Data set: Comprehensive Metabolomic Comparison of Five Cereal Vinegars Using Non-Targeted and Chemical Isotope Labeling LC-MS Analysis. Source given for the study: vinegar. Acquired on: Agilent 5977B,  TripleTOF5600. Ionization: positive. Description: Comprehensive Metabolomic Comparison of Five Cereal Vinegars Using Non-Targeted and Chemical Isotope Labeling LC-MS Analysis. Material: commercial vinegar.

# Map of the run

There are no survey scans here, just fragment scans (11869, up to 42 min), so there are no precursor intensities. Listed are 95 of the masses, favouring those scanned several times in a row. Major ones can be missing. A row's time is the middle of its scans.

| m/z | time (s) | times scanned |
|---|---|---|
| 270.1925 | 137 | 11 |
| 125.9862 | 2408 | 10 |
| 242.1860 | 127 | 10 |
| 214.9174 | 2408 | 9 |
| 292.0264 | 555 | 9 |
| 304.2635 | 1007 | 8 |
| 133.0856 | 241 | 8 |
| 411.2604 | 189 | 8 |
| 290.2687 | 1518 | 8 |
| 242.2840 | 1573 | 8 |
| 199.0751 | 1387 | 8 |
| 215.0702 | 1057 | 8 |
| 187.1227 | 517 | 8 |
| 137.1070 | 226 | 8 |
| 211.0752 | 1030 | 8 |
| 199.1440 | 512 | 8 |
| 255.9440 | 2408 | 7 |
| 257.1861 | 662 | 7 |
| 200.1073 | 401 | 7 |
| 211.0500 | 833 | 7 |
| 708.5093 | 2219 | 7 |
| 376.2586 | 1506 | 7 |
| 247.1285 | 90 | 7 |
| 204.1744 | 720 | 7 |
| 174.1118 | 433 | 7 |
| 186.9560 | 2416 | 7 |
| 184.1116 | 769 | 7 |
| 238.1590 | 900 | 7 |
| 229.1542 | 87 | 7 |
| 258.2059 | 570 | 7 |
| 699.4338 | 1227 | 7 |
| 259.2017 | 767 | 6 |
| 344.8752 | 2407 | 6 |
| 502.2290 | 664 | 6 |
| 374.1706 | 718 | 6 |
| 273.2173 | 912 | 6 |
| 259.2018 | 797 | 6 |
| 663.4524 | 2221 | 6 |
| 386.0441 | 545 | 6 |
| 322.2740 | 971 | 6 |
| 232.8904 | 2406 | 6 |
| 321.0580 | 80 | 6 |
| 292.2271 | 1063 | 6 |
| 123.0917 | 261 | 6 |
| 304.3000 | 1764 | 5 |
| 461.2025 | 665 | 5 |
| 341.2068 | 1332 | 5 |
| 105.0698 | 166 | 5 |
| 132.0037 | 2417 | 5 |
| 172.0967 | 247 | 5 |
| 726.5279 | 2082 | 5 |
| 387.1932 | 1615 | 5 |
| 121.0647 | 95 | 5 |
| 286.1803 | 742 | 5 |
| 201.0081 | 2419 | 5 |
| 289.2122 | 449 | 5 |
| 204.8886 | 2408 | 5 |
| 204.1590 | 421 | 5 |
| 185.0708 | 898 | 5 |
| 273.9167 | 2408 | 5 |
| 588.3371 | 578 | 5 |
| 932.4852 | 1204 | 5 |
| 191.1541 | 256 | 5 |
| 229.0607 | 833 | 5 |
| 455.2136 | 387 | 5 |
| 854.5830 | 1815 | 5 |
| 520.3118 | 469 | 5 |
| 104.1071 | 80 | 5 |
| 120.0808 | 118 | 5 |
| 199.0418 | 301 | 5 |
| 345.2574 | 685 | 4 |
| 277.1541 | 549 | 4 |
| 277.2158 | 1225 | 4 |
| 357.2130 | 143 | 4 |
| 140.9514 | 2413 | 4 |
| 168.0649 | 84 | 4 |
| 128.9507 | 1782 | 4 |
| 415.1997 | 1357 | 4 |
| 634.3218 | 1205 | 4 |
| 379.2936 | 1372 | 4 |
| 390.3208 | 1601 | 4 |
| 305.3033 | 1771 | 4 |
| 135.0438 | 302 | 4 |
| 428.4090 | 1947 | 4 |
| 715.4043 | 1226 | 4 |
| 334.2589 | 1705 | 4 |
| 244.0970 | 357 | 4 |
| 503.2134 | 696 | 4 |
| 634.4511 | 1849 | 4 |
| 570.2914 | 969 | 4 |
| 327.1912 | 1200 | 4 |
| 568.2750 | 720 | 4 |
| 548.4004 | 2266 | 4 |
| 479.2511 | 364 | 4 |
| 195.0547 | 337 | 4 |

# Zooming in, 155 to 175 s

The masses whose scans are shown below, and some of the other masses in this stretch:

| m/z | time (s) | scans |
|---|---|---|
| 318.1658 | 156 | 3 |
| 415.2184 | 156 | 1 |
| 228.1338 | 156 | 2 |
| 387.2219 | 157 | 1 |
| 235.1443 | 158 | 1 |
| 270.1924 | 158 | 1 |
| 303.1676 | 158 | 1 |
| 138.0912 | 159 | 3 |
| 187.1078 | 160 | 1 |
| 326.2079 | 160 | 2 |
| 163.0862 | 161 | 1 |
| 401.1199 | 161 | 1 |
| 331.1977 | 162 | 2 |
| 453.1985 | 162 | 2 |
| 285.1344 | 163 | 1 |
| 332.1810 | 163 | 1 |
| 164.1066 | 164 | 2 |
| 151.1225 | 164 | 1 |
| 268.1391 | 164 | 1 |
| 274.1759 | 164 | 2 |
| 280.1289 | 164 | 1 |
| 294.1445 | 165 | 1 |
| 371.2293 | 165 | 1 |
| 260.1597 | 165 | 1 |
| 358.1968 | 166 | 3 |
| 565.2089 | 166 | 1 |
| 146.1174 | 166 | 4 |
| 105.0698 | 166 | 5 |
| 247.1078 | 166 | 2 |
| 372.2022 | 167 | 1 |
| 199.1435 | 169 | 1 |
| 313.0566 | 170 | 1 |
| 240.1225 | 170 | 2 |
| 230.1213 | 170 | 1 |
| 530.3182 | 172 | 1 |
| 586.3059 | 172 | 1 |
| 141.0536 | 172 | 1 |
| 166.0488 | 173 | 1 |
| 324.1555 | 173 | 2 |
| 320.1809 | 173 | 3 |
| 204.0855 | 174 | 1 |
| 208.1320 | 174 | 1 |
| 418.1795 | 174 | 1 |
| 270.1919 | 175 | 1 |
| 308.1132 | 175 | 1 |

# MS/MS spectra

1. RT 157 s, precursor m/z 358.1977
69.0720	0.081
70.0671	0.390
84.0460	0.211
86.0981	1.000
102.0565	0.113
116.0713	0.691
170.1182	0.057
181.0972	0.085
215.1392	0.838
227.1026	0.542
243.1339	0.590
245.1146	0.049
The ion is C16H28N3O6+. Likely class: Carboxylic acids and derivatives.
Peak assignments:
- m/z 245.1146 C10H17N2O5+
- m/z 243.1339 C11H19N2O4+
- m/z 227.1026 C10H15N2O4+
- m/z 215.1392 C10H19N2O3+
- m/z 181.0972 C9H13N2O2+
- m/z 170.1182 C9H16NO2+
- m/z 116.0713 C5H10NO2+

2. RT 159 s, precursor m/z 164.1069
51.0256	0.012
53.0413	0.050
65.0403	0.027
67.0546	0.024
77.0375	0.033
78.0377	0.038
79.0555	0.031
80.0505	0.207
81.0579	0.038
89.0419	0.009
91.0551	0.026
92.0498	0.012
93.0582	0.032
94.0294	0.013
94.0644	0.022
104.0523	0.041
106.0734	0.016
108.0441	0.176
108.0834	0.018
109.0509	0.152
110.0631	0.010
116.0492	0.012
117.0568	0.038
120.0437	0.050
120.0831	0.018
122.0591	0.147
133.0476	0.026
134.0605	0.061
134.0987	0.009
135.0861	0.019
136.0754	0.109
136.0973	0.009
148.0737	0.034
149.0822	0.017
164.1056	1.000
C10H14NO+; most likely C10H13NO as [M+H]+. No structure assigned.
Peak assignments:
- m/z 164.1056 precursor
- m/z 136.0754 C8H10NO+ loss of C2H4
- m/z 134.0605 C8H8NO+ loss of C2H6
- m/z 122.0591 C7H8NO+ loss of C3H6
- m/z 120.0437 C7H6NO+ loss of C3H8
- m/z 116.0492 C8H6N+
- m/z 108.0441 C6H6NO+ loss of C4H8
- m/z 94.0644 C6H8N+ loss of C4H6O
- m/z 94.0294 C5H4NO+ loss of C5H10
- m/z 92.0498 C6H6N+ loss of C4H8O
- m/z 91.0551 C7H7+ loss of C3H7NO
- m/z 80.0505 C5H6N+ loss of C5H8O
- m/z 79.0555 C6H7+ loss of C4H7NO
- m/z 77.0375 C6H5+ loss of C4H9NO
- m/z 67.0546 C5H7+ loss of C5H7NO

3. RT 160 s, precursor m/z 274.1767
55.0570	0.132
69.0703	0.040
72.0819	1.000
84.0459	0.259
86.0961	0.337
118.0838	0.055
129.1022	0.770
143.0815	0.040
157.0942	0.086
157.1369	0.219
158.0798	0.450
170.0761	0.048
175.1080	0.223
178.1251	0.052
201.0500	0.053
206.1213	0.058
Tentative composition C12H24N3O4+. A better scan would help confirm this.
Peak assignments:
- m/z 175.1080 C7H15N2O3+ loss of C5H9NO
- m/z 143.0815 C6H11N2O2+
- m/z 129.1022 C6H13N2O+
- m/z 86.0961 C5H12N+
- m/z 72.0819 C4H10N+
- m/z 69.0703 C5H9+
Structure candidates for C12H23N3O4 [M+H]+, most likely first:
- Gly-Val-Val, CC(C)C(NC(=O)C(NC(=O)CN)C(C)C)C(=O)O (0.29)
- Val-Gly-Val, CC(C)C(N)C(=O)NCC(=O)NC(C(=O)O)C(C)C (0.03)
- other (0.68)

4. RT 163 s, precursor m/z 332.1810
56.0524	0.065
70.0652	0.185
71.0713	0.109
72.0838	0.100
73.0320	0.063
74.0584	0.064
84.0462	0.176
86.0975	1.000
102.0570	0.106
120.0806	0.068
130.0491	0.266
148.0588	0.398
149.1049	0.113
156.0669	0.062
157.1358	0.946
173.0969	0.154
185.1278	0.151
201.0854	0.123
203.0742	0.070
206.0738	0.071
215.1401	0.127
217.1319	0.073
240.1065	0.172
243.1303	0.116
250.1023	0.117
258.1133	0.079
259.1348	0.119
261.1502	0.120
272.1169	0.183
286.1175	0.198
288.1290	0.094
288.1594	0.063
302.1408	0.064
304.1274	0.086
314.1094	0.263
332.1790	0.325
Tentative composition C14H26N3O6+.

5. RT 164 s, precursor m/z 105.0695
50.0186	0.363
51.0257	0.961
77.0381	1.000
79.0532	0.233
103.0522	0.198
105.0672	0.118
The ion is C8H9+. Another ion of the same compound would help confirm this. Some main peaks are unassigned, so the spectrum may be mixed.

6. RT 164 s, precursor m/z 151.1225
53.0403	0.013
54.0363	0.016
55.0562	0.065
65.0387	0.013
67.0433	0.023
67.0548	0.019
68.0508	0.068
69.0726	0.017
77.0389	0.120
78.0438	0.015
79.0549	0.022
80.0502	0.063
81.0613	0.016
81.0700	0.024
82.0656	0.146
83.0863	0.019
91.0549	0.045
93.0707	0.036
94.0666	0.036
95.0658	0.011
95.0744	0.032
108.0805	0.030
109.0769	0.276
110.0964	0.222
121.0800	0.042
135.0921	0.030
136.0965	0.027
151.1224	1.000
The ion is C9H15N2+.
Peak assignments:
- m/z 151.1224 precursor
- m/z 135.0921 C8H11N2+ loss of CH4
- m/z 110.0964 C7H12N+ loss of C2H3N
- m/z 109.0769 C6H9N2+ loss of C3H6
- m/z 108.0805 C7H10N+ loss of C2H5N
- m/z 93.0707 C7H9+ loss of C2H6N2
- m/z 91.0549 C7H7+ loss of C2H8N2
- m/z 83.0863 C6H11+ loss of C3H4N2
- m/z 82.0656 C5H8N+ loss of C4H7N
- m/z 81.0700 C6H9+ loss of C3H6N2
- m/z 80.0502 C5H6N+ loss of C4H9N
- m/z 79.0549 C6H7+ loss of C3H8N2
- m/z 77.0389 C6H5+ loss of C3H10N2
- m/z 67.0548 C5H7+ loss of C4H8N2
- m/z 65.0387 C5H5+ loss of C4H10N2

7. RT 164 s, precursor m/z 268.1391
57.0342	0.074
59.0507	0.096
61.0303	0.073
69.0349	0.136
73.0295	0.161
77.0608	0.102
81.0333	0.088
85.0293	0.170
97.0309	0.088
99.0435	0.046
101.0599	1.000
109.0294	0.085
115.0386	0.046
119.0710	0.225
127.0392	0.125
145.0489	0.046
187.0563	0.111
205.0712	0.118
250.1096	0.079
C10H22NO7+; most likely C10H18O7 as [M+NH4]+. No structure assigned.
Peak assignments:
- m/z 205.0712 C8H13O6+
- m/z 145.0489 C6H9O4+
- m/z 127.0392 C6H7O3+
- m/z 119.0710 C5H11O3+
- m/z 115.0386 C5H7O3+
- m/z 109.0294 C6H5O2+
- m/z 101.0599 C5H9O2+
- m/z 99.0435 C5H7O2+
- m/z 85.0293 C4H5O2+
- m/z 81.0333 C5H5O+
- m/z 77.0608 C3H9O2+
- m/z 73.0295 C3H5O2+
- m/z 57.0342 C3H5O+

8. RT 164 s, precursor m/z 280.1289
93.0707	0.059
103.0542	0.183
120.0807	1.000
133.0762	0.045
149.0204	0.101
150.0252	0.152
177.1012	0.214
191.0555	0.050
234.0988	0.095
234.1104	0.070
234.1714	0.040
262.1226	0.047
C13H18N3O4+; most likely C13H17N3O4 as [M+H]+. No structure assigned.
Peak assignments:
- m/z 177.1012 C10H13N2O+
- m/z 133.0762 C8H9N2+
- m/z 120.0807 C8H10N+
- m/z 103.0542 C8H7+
- m/z 93.0707 C7H9+
Structure candidates for C13H17N3O4 [M+H]+, most likely first:
- Gly-Phe-Gly, NCC(=O)NC(Cc1ccccc1)C(=O)NCC(=O)O (0.26)
- other (0.74)

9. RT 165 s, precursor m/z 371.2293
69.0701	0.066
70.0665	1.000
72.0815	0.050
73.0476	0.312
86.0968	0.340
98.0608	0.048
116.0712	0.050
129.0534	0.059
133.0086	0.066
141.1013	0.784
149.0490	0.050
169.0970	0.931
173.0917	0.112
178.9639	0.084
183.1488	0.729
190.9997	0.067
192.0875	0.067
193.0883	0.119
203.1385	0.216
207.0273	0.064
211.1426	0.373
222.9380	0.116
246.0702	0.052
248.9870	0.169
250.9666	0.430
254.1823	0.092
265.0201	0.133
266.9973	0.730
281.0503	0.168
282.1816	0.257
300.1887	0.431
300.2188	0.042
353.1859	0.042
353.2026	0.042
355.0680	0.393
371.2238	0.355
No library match. No confident formula. By mass alone: 86.0968 C5H12N+, 72.0815 C4H10N+, 69.0701 C5H9+. Possible markers: 86.0968 (leucine or isoleucine immonium).

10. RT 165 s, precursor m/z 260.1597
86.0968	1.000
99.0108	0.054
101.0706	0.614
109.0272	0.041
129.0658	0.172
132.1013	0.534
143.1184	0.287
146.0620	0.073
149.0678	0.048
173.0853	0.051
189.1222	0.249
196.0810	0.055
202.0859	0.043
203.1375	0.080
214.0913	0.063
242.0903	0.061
C11H22N3O4+; most likely C11H21N3O4 as [M+H]+. No structure assigned. Likely class: Polypeptides.
Peak assignments:
- m/z 203.1375 C9H19N2O3+ loss of C2H3NO
- m/z 189.1222 C8H17N2O3+ loss of C3H5NO
- m/z 143.1184 C7H15N2O+
- m/z 132.1013 C6H14NO2+
- m/z 129.0658 C5H9N2O2+
- m/z 101.0706 C4H9N2O+
- m/z 86.0968 C5H12N+
Structure candidates for C11H21N3O4 [M+H]+, most likely first:
- Ala-Gly-Leu, CC(C)CC(NC(=O)CNC(=O)C(C)N)C(=O)O (0.45)
- Ala-Gly-Ile, CCC(C)C(NC(=O)CNC(=O)C(C)N)C(=O)O (0.07)
- other (0.48)

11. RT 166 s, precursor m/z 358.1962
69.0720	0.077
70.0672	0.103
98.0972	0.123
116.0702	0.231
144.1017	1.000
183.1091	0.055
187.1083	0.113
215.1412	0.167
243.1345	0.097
C16H28N3O6+; most likely C16H27N3O6 as [M+H]+. No structure assigned. Likely class: Polypeptides.
Peak assignments:
- m/z 243.1345 C11H19N2O4+
- m/z 187.1083 C8H15N2O3+
- m/z 144.1017 C7H14NO2+
- m/z 116.0702 C5H10NO2+
- m/z 98.0972 C6H12N+

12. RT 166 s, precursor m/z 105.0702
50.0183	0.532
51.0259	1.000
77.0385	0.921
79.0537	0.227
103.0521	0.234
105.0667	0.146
Tentative composition C8H9+. Another ion of the same compound would help confirm this. Some main peaks are unassigned, so the spectrum may be mixed.

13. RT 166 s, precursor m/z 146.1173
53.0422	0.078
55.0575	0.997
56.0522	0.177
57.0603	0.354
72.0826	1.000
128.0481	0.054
The ion is C7H16NO2+. Some main peaks are unassigned, so the spectrum may be mixed.

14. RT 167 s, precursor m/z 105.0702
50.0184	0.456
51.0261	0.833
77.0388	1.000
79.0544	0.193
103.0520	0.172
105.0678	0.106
Tentative composition C8H9+. Another ion of the same compound would help confirm this. Some main peaks are unassigned, so the spectrum may be mixed.

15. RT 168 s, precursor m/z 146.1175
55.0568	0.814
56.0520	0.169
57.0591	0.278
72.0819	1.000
The ion is C7H16NO2+. Some main peaks are unassigned, so the spectrum may be mixed.

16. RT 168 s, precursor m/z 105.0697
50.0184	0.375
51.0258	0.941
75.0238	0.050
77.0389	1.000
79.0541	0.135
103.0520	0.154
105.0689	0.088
The ion is C8H9+. Another ion of the same compound would help confirm this. Some main peaks are unassigned, so the spectrum may be mixed.

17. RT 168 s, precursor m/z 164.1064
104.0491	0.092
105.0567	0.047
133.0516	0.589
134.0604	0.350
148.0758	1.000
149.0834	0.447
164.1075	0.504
C10H14NO+; most likely C10H13NO as [M+H]+. No structure assigned.
Peak assignments:
- m/z 164.1075 precursor
- m/z 148.0758 C9H10NO+ loss of CH4
- m/z 134.0604 C8H8NO+ loss of C2H6
- m/z 104.0491 C7H6N+ loss of C3H8O

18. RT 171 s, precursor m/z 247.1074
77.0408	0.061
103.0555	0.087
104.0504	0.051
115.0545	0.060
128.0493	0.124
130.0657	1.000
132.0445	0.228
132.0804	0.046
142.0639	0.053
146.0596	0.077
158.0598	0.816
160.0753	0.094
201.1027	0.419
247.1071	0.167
The ion is C13H15N2O3+. Likely class: Carboxylic acids and derivatives.
Peak assignments:
- m/z 247.1071 precursor
- m/z 201.1027 C12H13N2O+ loss of CH2O2
- m/z 160.0753 C10H10NO+ loss of C3H5NO2
- m/z 158.0598 C10H8NO+ loss of C3H7NO2
- m/z 146.0596 C9H8NO+
- m/z 132.0804 C9H10N+
- m/z 132.0445 C8H6NO+
- m/z 130.0657 C9H8N+
- m/z 128.0493 C9H6N+
- m/z 115.0545 C9H7+
- m/z 104.0504 C7H6N+
- m/z 103.0555 C8H7+

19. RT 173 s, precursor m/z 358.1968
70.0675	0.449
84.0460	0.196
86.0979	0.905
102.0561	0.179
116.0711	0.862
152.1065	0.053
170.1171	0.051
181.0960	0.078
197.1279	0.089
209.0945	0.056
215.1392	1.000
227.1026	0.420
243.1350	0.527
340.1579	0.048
Tentatively Ile-Glu-Pro, CCC(C)C(N)C(=O)NC(CCC(=O)O)C(=O)N1CCCC1C(=O)O or a related isomer (C16H27N3O6, [M+H]+). Likely class: Carboxylic acids and derivatives.
Peak assignments:
- m/z 243.1350 C11H19N2O4+
- m/z 227.1026 C10H15N2O4+
- m/z 215.1392 C10H19N2O3+
- m/z 197.1279 C10H17N2O2+
- m/z 181.0960 C9H13N2O2+
- m/z 170.1171 C9H16NO2+
- m/z 152.1065 C9H14NO+
- m/z 116.0711 C5H10NO2+
- m/z 102.0561 C4H8NO2+
Structure candidates for C16H27N3O6 [M+H]+, most likely first:
- Ile-Glu-Pro, CCC(C)C(N)C(=O)NC(CCC(=O)O)C(=O)N1CCCC1C(=O)O (0.26)
- Leu-Glu-Pro, CC(C)CC(N)C(=O)NC(CCC(=O)O)C(=O)N1CCCC1C(=O)O (0.08)
- other (0.66)

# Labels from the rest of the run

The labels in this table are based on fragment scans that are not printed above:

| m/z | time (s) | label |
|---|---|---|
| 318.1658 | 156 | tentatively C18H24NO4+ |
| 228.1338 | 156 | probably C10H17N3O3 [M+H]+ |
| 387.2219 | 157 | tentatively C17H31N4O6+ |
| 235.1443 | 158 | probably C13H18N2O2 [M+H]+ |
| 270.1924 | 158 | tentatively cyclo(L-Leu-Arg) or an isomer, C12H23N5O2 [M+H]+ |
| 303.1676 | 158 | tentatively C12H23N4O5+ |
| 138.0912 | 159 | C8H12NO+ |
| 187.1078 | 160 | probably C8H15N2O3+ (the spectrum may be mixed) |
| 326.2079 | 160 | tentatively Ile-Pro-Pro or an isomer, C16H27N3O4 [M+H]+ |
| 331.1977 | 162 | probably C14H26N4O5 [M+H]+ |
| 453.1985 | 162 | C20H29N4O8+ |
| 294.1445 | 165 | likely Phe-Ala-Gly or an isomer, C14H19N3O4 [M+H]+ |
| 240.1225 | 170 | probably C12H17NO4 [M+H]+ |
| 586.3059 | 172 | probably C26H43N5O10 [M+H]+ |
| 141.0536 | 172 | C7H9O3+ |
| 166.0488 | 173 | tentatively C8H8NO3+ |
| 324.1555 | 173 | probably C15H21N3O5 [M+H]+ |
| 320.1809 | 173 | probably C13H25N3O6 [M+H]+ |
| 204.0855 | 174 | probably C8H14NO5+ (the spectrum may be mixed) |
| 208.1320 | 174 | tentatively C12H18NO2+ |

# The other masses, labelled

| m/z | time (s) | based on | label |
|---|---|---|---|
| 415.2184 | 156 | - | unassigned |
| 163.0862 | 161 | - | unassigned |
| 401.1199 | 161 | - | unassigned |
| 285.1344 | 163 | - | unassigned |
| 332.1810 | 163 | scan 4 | tentatively C14H26N3O6+ |
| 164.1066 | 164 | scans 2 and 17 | probably C10H13NO [M+H]+ |
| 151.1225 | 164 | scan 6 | C9H15N2+ |
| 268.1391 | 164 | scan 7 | probably C10H18O7 [M+NH4]+ |
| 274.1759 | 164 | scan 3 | tentatively C12H24N3O4+ |
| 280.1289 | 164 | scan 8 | probably C13H17N3O4 [M+H]+ |
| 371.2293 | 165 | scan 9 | unassigned |
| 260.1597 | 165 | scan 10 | probably C11H21N3O4 [M+H]+ |
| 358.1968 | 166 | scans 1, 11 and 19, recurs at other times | tentatively Ile-Glu-Pro or an isomer, C16H27N3O6 [M+H]+ (perhaps background, or a peak's tail) |
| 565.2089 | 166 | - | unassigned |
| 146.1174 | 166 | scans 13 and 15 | probably C7H16NO2+ (the spectrum may be mixed) |
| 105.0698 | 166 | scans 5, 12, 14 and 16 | probably C8H9+ (the spectrum may be mixed) |
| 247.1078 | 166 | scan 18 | C13H15N2O3+ |
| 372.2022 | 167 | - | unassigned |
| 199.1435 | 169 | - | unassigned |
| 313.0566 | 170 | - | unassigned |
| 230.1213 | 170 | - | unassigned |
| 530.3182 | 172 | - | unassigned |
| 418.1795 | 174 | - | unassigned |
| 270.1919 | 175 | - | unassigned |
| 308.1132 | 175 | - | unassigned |